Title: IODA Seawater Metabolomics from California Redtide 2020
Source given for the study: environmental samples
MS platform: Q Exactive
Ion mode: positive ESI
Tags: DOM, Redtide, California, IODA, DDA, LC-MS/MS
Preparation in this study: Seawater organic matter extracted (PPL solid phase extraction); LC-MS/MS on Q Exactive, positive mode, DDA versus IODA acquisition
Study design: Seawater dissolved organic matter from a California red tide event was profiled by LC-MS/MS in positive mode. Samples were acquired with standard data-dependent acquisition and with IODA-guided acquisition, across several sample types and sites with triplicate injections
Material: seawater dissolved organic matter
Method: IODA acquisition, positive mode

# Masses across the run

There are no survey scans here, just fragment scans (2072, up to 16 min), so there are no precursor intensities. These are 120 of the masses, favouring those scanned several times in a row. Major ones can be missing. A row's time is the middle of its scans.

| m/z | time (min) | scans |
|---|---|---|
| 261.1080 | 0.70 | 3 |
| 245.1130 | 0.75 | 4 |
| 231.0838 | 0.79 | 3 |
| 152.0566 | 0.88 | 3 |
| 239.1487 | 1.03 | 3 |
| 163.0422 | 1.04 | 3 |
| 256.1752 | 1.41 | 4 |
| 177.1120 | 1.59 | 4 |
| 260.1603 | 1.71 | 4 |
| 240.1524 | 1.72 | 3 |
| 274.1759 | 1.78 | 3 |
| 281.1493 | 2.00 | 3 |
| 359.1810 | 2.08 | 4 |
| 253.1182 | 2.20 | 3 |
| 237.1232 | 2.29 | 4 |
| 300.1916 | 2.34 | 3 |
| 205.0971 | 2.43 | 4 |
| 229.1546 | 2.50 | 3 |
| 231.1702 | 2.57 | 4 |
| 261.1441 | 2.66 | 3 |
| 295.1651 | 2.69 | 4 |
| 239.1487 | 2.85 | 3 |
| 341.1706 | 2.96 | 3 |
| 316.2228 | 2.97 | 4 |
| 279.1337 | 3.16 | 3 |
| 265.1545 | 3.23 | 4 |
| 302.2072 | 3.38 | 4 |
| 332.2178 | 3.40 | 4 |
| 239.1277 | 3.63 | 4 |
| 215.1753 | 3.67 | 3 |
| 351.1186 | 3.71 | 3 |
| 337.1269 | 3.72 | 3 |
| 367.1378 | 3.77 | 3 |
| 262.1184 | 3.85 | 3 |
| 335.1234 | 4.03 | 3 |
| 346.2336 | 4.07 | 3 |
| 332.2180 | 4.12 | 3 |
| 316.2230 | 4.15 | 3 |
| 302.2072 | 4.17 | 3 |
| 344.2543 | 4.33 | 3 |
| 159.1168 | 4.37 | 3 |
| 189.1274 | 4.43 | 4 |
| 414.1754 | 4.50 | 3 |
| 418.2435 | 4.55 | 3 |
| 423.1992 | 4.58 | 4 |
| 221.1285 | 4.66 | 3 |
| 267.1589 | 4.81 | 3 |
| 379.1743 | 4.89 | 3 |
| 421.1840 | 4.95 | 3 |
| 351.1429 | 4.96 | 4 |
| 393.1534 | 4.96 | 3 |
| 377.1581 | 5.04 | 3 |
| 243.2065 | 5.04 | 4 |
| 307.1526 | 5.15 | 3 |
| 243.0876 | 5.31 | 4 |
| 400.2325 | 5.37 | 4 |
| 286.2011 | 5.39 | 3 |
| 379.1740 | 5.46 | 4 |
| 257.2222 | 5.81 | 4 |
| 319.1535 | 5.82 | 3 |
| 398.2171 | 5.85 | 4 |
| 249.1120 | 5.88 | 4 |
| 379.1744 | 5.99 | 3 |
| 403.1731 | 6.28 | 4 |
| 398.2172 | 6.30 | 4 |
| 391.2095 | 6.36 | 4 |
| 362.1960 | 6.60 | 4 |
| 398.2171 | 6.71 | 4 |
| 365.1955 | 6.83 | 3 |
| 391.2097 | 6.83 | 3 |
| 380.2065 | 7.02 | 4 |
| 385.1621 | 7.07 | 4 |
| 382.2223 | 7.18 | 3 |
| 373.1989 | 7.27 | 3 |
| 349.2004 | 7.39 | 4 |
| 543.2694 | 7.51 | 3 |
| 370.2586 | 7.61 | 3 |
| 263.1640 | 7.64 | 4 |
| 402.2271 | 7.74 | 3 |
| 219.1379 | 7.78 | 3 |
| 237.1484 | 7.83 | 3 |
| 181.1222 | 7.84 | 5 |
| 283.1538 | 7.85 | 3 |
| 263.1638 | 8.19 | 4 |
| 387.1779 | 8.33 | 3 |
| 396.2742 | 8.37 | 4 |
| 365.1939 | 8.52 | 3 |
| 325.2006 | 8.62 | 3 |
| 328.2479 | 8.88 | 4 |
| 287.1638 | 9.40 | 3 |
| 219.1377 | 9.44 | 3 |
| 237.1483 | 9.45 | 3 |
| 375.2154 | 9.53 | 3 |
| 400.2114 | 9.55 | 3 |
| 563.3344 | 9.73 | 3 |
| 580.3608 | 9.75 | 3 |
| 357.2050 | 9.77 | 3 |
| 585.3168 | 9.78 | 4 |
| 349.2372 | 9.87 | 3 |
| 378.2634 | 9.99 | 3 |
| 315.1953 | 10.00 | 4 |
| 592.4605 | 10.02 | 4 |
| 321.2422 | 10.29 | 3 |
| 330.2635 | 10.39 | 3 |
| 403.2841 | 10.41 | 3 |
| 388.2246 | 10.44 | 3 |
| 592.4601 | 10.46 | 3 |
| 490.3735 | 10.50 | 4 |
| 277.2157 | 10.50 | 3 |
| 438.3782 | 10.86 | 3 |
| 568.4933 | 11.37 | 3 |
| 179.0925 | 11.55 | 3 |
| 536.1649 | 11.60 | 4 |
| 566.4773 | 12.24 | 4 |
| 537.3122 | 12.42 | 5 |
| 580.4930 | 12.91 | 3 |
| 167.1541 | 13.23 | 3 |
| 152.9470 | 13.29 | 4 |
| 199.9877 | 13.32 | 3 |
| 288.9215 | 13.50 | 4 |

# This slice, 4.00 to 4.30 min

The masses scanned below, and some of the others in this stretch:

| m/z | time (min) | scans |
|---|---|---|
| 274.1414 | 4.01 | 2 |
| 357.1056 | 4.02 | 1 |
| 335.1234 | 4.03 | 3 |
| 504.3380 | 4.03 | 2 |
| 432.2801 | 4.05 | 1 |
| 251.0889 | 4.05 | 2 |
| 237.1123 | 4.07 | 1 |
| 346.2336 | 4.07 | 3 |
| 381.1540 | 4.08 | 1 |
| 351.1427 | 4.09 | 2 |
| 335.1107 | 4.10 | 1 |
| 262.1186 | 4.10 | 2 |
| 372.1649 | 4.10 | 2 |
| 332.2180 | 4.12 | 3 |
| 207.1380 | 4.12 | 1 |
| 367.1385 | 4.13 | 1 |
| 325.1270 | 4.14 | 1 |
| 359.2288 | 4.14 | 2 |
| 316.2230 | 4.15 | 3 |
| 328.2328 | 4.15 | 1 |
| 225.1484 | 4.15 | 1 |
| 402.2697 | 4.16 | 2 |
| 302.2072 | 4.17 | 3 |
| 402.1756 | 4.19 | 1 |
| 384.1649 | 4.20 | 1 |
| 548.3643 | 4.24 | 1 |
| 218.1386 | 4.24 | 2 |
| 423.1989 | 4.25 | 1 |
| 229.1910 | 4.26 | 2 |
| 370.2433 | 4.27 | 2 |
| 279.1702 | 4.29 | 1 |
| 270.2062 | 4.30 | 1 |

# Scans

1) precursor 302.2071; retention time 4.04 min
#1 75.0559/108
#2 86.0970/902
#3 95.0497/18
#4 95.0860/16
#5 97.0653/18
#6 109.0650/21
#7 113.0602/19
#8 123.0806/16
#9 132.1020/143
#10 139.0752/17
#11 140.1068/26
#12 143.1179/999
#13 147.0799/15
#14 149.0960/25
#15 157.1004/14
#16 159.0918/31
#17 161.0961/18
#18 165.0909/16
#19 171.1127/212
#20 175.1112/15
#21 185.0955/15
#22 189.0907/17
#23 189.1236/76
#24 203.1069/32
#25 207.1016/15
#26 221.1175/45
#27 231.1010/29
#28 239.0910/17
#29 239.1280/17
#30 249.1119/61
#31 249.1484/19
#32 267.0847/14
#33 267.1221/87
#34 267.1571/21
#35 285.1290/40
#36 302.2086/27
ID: C14H28N3O4+; most likely C14H27N3O4 as [M+H]+. No structure assigned. (p = 0.96).
Chance of each structure for C14H27N3O4 [M+H]+: Gly-Ile-Ile, CCC(C)C(NC(=O)C(NC(=O)CN)C(C)CC)C(=O)O 17% | Gly-Leu-Ile, CCC(C)C(NC(=O)C(CC(C)C)NC(=O)CN)C(=O)O 5% | Gly-Ile-Leu, CCC(C)C(NC(=O)CN)C(=O)NC(CC(C)C)C(=O)O 4% | something else 74%
Peak assignments: 302.2086 C14H28N3O4+ precursor | 189.1236 C8H17N2O3+ | 171.1127 C8H15N2O2+ | 143.1179 C7H15N2O+ | 132.1020 C6H14NO2+ | 86.0970 C5H12N+ | 75.0559 C2H7N2O+

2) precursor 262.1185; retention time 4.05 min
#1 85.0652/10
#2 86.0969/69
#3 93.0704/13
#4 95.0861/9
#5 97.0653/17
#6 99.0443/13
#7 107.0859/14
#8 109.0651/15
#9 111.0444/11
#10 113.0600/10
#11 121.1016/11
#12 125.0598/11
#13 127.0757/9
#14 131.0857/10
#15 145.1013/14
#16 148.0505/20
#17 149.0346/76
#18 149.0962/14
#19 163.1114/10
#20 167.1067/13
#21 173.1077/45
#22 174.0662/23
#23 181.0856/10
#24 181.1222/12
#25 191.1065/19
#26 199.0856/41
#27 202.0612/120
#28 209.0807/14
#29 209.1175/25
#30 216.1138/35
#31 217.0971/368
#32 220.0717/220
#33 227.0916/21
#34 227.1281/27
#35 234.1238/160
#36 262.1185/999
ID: Level 2: Imazapyr | C13H15N3O3 | [M+H]+ | CC(C)C1(C)N=C(c2ncccc2C(=O)O)NC1=O.
Peak assignments: 262.1185 C13H16N3O3+ precursor | 234.1238 C12H16N3O2+ | 220.0717 C10H10N3O3+ | 217.0971 C12H13N2O2+ | 216.1138 C12H14N3O+ | 202.0612 C10H8N3O2+ | 174.0662 C9H8N3O+ | 173.1077 C11H13N2+ | 149.0346 C7H5N2O2+ | 148.0505 C7H6N3O+ | 97.0653 C6H9O+ | 86.0969 C5H12N+

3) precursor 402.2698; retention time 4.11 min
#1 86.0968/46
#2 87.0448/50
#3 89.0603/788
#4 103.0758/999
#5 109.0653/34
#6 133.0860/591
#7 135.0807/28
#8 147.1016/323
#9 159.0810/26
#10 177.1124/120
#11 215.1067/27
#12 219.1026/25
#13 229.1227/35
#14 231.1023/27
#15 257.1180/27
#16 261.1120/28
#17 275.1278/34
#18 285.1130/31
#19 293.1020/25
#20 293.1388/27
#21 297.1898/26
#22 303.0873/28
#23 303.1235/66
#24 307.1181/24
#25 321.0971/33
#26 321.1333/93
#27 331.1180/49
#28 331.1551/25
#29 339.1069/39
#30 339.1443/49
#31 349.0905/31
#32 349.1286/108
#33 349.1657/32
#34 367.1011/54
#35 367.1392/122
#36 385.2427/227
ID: [M+NH4]+ of C17H36O9; a weak lead is COCCOCCOCCOCCOCCOCCOCCOCCO or something close to it. (p = 0.52).
Chance of each structure for C17H36O9 [M+NH4]+: COCCOCCOCCOCCOCCOCCOCCOCCO 35% | something else 65%
Peak assignments: 385.2427 C17H37O9+ | 177.1124 C8H17O4+ | 147.1016 C7H15O3+ | 103.0758 C5H11O2+ | 89.0603 C4H9O2+ | 87.0448 C4H7O2+

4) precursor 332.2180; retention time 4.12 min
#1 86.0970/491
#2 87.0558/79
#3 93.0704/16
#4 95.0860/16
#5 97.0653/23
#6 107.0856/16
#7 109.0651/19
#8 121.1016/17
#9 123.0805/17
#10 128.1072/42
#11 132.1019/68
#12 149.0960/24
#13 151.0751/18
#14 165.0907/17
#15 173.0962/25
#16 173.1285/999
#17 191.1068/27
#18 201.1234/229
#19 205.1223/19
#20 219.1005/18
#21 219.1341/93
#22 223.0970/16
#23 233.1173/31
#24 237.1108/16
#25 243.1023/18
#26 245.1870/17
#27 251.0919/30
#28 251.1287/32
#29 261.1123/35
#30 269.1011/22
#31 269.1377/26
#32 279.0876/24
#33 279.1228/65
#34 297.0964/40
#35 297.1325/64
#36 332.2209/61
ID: C15H30N3O5+; most likely C15H29N3O5 as [M+H]+. No structure assigned. (p = 0.95). Likely class: Carboxylic acids and derivatives.
Chance of each structure for C15H29N3O5 [M+H]+: Ser-Ile-Ile, CCC(C)C(NC(=O)C(NC(=O)C(N)CO)C(C)CC)C(=O)O 16% | Ser-Ile-Leu, CCC(C)C(NC(=O)C(N)CO)C(=O)NC(CC(C)C)C(=O)O 10% | Ser-Leu-Leu, CC(C)CC(NC(=O)C(CC(C)C)NC(=O)C(N)CO)C(=O)O 4% | Ser-Leu-Ile, CCC(C)C(NC(=O)C(CC(C)C)NC(=O)C(N)CO)C(=O)O 4% | something else 66%
Peak assignments: 332.2209 C15H30N3O5+ precursor | 219.1341 C9H19N2O4+ | 201.1234 C9H17N2O3+ | 173.1285 C8H17N2O2+ | 132.1019 C6H14NO2+ | 128.1072 C7H14NO+ | 87.0558 C3H7N2O+ | 86.0970 C5H12N+

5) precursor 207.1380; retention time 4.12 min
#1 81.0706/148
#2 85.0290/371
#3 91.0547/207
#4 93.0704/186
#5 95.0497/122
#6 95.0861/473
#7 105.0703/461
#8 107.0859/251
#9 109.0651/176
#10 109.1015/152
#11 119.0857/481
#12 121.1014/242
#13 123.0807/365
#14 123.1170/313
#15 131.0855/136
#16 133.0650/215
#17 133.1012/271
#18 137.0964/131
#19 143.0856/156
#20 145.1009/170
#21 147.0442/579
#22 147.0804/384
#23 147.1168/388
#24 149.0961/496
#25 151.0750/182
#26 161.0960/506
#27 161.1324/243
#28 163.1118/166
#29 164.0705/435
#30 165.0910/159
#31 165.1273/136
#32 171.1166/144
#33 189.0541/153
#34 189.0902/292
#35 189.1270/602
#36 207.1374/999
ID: Composition C13H19O2+; not identified further. (p = 1.00).
Peak assignments: 207.1374 C13H19O2+ precursor | 189.1270 C13H17O+ | 171.1166 C13H15+ | 165.1273 C11H17O+ | 165.0910 C10H13O2+ | 163.1118 C11H15O+ | 161.1324 C12H17+ | 161.0960 C11H13O+ | 151.0750 C9H11O2+ | 149.0961 C10H13O+ | 147.1168 C11H15+ | 147.0804 C10H11O+ | 143.0856 C11H11+ | 137.0964 C9H13O+ | 133.0650 C9H9O+ | 123.1170 C9H15+ | 119.0857 C9H11+ | 109.1015 C8H13+ | 109.0651 C7H9O+ | 107.0859 C8H11+ | 105.0703 C8H9+ | 95.0861 C7H11+ | 95.0497 C6H7O+ | 93.0704 C7H9+ | 91.0547 C7H7+ | 85.0290 C4H5O2+ | 81.0706 C6H9+

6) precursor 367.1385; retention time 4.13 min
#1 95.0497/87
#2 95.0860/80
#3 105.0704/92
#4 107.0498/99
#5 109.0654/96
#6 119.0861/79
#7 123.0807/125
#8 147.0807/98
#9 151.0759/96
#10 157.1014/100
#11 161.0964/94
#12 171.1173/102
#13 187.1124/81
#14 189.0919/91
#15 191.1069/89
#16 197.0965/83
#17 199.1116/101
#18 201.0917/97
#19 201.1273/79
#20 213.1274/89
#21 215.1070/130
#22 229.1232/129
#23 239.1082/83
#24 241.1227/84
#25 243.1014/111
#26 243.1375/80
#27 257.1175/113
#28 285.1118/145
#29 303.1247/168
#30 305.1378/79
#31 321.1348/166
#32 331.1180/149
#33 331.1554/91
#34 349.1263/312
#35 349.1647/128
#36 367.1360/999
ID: Precursor loses 2 H2O to 331.1180, CH2O2 to 321.1348, C6H8O6 to 191.1069. Fragments with one fitting formula: 171.1173 C13H15+, 157.1014 C12H13+, 151.0759 C9H11O2+, 119.0861 C9H11+, 109.0654 C7H9O+, 107.0498 C7H7O+, 105.0704 C8H9+, 95.0860 C7H11+, 95.0497 C6H7O+.

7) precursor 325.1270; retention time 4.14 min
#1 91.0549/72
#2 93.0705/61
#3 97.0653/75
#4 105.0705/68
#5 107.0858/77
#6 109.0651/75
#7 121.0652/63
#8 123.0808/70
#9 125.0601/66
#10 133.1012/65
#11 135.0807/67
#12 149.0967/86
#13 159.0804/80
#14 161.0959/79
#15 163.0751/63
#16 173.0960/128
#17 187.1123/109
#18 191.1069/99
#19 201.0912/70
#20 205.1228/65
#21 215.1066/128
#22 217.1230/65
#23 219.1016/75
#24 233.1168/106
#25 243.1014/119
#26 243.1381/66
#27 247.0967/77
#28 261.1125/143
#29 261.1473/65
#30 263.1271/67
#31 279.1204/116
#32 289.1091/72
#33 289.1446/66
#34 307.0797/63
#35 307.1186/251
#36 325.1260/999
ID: C14H22NaO7+; most likely C14H22O7 as [M+Na]+. No structure assigned. A better scan would help confirm this. (p = 0.75).
Peak assignments: 325.1260 C14H22NaO7+ precursor | 279.1204 C13H20NaO5+ | 247.0967 C14H15O4+ | 233.1168 C14H17O3+ | 219.1016 C13H15O3+ | 205.1228 C13H17O2+ | 201.0912 C13H13O2+ | 191.1069 C12H15O2+ | 187.1123 C13H15O+ | 173.0960 C12H13O+ | 163.0751 C10H11O2+ | 161.0959 C11H13O+ | 159.0804 C11H11O+ | 149.0967 C10H13O+ | 125.0601 C7H9O2+ | 121.0652 C8H9O+ | 109.0651 C7H9O+ | 107.0858 C8H11+ | 105.0705 C8H9+ | 97.0653 C6H9O+ | 93.0705 C7H9+ | 91.0549 C7H7+

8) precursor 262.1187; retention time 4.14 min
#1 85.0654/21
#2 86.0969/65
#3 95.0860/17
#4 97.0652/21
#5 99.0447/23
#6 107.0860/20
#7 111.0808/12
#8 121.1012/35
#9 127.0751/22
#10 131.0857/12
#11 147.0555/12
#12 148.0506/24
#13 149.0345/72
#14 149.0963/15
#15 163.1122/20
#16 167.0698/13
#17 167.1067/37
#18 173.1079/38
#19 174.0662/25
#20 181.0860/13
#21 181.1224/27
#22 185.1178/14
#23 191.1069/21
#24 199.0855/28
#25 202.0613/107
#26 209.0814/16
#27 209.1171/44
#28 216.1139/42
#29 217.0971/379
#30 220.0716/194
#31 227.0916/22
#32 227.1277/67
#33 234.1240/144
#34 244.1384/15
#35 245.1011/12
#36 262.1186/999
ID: Tentative: Imazapyr (C13H15N3O3, [M+H]+), CC(C)C1(C)N=C(c2ncccc2C(=O)O)NC1=O, or a close isomer.
Peak assignments: 262.1186 C13H16N3O3+ precursor | 234.1240 C12H16N3O2+ | 220.0716 C10H10N3O3+ | 217.0971 C12H13N2O2+ | 216.1139 C12H14N3O+ | 202.0613 C10H8N3O2+ | 174.0662 C9H8N3O+ | 173.1079 C11H13N2+ | 149.0345 C7H5N2O2+ | 148.0506 C7H6N3O+ | 147.0555 C8H7N2O+ | 97.0652 C6H9O+ | 86.0969 C5H12N+

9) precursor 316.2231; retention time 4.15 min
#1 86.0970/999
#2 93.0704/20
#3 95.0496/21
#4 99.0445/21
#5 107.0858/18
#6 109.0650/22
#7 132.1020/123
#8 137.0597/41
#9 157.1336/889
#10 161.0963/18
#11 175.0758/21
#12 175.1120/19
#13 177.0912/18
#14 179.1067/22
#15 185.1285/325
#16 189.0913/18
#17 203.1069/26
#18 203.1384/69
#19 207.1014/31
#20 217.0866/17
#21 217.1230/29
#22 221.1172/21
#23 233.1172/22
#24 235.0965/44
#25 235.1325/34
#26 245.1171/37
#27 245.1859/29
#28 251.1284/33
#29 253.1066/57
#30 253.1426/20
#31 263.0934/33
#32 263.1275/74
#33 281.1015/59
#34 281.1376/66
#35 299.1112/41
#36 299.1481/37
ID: C15H30N3O4+; most likely C15H29N3O4 as [M+H]+. No structure assigned. (p = 0.96).
Chance of each structure for C15H29N3O4 [M+H]+: Leu-Ala-Leu, CC(C)CC(N)C(=O)NC(C)C(=O)NC(CC(C)C)C(=O)O 13% | something else 87%
Peak assignments: 203.1384 C9H19N2O3+ | 185.1285 C9H17N2O2+ | 157.1336 C8H17N2O+ | 137.0597 C8H9O2+ | 132.1020 C6H14NO2+ | 86.0970 C5H12N+

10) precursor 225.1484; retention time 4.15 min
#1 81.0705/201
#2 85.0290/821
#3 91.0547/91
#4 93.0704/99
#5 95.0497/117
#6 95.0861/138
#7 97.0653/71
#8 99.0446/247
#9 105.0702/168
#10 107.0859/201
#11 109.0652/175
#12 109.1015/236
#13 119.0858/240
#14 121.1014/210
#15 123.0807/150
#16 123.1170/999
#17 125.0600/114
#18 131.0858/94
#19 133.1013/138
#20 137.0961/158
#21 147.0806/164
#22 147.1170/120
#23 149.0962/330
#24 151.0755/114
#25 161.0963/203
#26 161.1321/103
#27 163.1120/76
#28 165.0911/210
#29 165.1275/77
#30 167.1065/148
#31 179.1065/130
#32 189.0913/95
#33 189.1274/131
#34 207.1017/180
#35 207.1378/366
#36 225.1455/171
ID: Composition C13H21O3+; not identified further. (p = 1.00).
Peak assignments: 207.1378 C13H19O2+ | 189.1274 C13H17O+ | 179.1065 C11H15O2+ | 167.1065 C10H15O2+ | 165.1275 C11H17O+ | 165.0911 C10H13O2+ | 163.1120 C11H15O+ | 161.1321 C12H17+ | 161.0963 C11H13O+ | 151.0755 C9H11O2+ | 149.0962 C10H13O+ | 147.1170 C11H15+ | 147.0806 C10H11O+ | 137.0961 C9H13O+ | 125.0600 C7H9O2+ | 123.1170 C9H15+ | 119.0858 C9H11+ | 109.1015 C8H13+ | 109.0652 C7H9O+ | 107.0859 C8H11+ | 105.0702 C8H9+ | 99.0446 C5H7O2+ | 97.0653 C6H9O+ | 95.0861 C7H11+ | 95.0497 C6H7O+ | 93.0704 C7H9+ | 91.0547 C7H7+ | 85.0290 C4H5O2+ | 81.0705 C6H9+

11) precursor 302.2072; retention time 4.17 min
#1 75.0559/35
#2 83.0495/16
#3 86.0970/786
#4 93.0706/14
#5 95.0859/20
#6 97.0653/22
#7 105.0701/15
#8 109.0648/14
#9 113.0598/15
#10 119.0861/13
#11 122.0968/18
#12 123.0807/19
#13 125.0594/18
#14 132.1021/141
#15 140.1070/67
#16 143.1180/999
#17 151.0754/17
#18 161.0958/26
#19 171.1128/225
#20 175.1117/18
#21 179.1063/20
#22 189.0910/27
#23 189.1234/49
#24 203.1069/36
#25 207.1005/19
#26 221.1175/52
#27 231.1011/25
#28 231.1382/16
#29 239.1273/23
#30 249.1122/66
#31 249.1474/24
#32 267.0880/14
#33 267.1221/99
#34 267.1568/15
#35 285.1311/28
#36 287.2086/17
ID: C14H28N3O4+; most likely C14H27N3O4 as [M+H]+. No structure assigned. (p = 0.95).
Chance of each structure for C14H27N3O4 [M+H]+: Gly-Ile-Ile, CCC(C)C(NC(=O)C(NC(=O)CN)C(C)CC)C(=O)O 17% | Gly-Leu-Ile, CCC(C)C(NC(=O)C(CC(C)C)NC(=O)CN)C(=O)O 5% | Gly-Ile-Leu, CCC(C)C(NC(=O)CN)C(=O)NC(CC(C)C)C(=O)O 4% | something else 74%
Peak assignments: 189.1234 C8H17N2O3+ | 171.1128 C8H15N2O2+ | 143.1180 C7H15N2O+ | 140.1070 C8H14NO+ | 132.1021 C6H14NO2+ | 86.0970 C5H12N+

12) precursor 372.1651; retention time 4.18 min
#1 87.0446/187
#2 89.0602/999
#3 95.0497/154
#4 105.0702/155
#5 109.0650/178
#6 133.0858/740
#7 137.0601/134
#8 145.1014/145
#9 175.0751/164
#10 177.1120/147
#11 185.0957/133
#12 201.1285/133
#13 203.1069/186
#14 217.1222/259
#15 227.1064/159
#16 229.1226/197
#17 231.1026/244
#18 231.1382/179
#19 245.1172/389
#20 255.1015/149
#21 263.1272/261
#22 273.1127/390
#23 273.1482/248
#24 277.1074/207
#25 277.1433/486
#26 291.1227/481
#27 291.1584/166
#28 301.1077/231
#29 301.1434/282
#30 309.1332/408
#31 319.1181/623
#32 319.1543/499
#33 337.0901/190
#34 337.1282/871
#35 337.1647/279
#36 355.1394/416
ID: C17H26NO8+; most likely C17H22O8 as [M+NH4]+. No structure assigned. (p = 0.96).
Peak assignments: 355.1394 C17H23O8+ | 337.1282 C17H21O7+ | 319.1181 C17H19O6+ | 309.1332 C16H21O6+ | 301.1077 C17H17O5+ | 291.1227 C16H19O5+ | 277.1433 C16H21O4+ | 277.1074 C15H17O5+ | 273.1127 C16H17O4+ | 263.1272 C15H19O4+ | 255.1015 C16H15O3+ | 245.1172 C15H17O3+ | 231.1382 C15H19O2+ | 231.1026 C14H15O3+ | 229.1226 C15H17O2+ | 227.1064 C15H15O2+ | 217.1222 C14H17O2+ | 203.1069 C13H15O2+ | 201.1285 C14H17O+ | 185.0957 C13H13O+ | 177.1120 C8H17O4+ | 175.0751 C11H11O2+ | 137.0601 C8H9O2+ | 109.0650 C7H9O+ | 105.0702 C8H9+ | 95.0497 C6H7O+ | 89.0602 C4H9O2+ | 87.0446 C4H7O2+

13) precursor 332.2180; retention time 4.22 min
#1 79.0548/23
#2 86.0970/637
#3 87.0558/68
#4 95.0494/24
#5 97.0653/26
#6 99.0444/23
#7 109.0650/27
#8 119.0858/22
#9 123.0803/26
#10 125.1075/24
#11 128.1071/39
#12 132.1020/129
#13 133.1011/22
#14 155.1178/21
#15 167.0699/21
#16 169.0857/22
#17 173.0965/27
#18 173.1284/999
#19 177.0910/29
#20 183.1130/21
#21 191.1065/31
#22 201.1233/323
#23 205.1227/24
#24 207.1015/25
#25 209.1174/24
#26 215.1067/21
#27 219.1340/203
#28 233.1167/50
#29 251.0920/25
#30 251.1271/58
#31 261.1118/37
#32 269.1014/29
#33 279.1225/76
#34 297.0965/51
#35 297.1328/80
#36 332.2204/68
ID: C15H30N3O5+; most likely C15H29N3O5 as [M+H]+. No structure assigned. (p = 0.94). Likely class: Carboxylic acids and derivatives.
Chance of each structure for C15H29N3O5 [M+H]+: Ser-Ile-Ile, CCC(C)C(NC(=O)C(NC(=O)C(N)CO)C(C)CC)C(=O)O 16% | Ser-Ile-Leu, CCC(C)C(NC(=O)C(N)CO)C(=O)NC(CC(C)C)C(=O)O 10% | Ser-Leu-Leu, CC(C)CC(NC(=O)C(CC(C)C)NC(=O)C(N)CO)C(=O)O 4% | Ser-Leu-Ile, CCC(C)C(NC(=O)C(CC(C)C)NC(=O)C(N)CO)C(=O)O 4% | something else 66%
Peak assignments: 332.2204 C15H30N3O5+ precursor | 219.1340 C9H19N2O4+ | 201.1233 C9H17N2O3+ | 173.1284 C8H17N2O2+ | 132.1020 C6H14NO2+ | 87.0558 C3H7N2O+ | 86.0970 C5H12N+

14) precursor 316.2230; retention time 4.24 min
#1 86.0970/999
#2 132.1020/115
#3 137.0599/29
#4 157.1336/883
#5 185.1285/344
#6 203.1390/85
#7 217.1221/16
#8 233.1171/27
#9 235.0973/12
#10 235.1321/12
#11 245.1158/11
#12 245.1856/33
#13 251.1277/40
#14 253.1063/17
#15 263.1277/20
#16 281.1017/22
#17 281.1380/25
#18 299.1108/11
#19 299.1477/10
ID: C15H30N3O4+; most likely C15H29N3O4 as [M+H]+. No structure assigned. (p = 0.99).
Chance of each structure for C15H29N3O4 [M+H]+: Leu-Ala-Leu, CC(C)CC(N)C(=O)NC(C)C(=O)NC(CC(C)C)C(=O)O 13% | something else 87%
Peak assignments: 203.1390 C9H19N2O3+ | 185.1285 C9H17N2O2+ | 157.1336 C8H17N2O+ | 132.1020 C6H14NO2+ | 86.0970 C5H12N+

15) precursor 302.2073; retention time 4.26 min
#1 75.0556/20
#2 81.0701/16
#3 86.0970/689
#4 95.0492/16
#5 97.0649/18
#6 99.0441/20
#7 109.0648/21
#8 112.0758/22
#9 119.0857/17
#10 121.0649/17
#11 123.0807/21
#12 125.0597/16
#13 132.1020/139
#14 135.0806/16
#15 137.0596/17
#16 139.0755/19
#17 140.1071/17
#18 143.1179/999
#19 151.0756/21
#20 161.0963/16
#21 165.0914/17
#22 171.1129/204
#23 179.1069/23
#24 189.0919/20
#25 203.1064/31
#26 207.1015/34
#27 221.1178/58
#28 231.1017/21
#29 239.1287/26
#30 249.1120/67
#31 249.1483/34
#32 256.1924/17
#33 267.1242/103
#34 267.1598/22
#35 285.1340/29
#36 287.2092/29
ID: C14H28N3O4+; most likely C14H27N3O4 as [M+H]+. No structure assigned. (p = 0.95).
Chance of each structure for C14H27N3O4 [M+H]+: Gly-Ile-Ile, CCC(C)C(NC(=O)C(NC(=O)CN)C(C)CC)C(=O)O 17% | Gly-Leu-Ile, CCC(C)C(NC(=O)C(CC(C)C)NC(=O)CN)C(=O)O 5% | Gly-Ile-Leu, CCC(C)C(NC(=O)CN)C(=O)NC(CC(C)C)C(=O)O 4% | something else 74%
Peak assignments: 171.1129 C8H15N2O2+ | 143.1179 C7H15N2O+ | 132.1020 C6H14NO2+ | 86.0970 C5H12N+

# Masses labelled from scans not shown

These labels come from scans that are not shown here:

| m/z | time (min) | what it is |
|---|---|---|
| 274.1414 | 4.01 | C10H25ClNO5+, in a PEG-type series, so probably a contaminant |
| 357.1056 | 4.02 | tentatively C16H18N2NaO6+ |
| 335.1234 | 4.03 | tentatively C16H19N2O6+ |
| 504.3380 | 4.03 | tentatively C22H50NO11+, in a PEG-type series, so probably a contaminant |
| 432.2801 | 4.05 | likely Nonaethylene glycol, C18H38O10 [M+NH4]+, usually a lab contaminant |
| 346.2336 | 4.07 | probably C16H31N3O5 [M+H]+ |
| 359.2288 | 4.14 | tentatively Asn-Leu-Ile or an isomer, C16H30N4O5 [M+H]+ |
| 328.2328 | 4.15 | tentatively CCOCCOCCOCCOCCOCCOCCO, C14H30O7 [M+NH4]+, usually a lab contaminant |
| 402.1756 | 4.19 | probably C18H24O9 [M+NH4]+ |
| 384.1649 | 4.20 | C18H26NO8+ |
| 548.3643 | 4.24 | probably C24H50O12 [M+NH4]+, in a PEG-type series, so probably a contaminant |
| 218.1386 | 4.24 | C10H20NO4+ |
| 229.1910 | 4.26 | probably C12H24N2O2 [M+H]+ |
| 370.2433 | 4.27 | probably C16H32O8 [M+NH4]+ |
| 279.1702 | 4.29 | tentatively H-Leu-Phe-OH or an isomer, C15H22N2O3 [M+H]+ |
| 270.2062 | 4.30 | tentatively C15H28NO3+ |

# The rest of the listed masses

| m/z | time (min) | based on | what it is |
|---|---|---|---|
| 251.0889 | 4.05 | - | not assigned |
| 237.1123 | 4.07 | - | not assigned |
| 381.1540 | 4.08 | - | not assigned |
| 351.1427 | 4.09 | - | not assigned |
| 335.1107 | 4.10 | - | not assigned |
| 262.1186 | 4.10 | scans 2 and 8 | putatively Imazapyr, C13H15N3O3 [M+H]+ |
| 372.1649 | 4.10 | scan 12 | probably C17H22O8 [M+NH4]+ |
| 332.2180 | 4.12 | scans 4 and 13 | probably C15H29N3O5 [M+H]+ |
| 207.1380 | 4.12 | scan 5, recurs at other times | C13H19O2+ (perhaps background, or a peak's tail) |
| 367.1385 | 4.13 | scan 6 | not assigned |
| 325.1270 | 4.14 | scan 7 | probably C14H22O7 [M+Na]+ |
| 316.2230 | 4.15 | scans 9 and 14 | probably C15H29N3O4 [M+H]+ |
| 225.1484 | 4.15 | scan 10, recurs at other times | C13H21O3+ (perhaps background, or a peak's tail) |
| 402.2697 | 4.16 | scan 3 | tentatively COCCOCCOCCOCCOCCOCCOCCOCCO or an isomer, C17H36O9 [M+NH4]+, usually a lab contaminant |
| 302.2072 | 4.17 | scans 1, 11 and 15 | probably C14H27N3O4 [M+H]+ |
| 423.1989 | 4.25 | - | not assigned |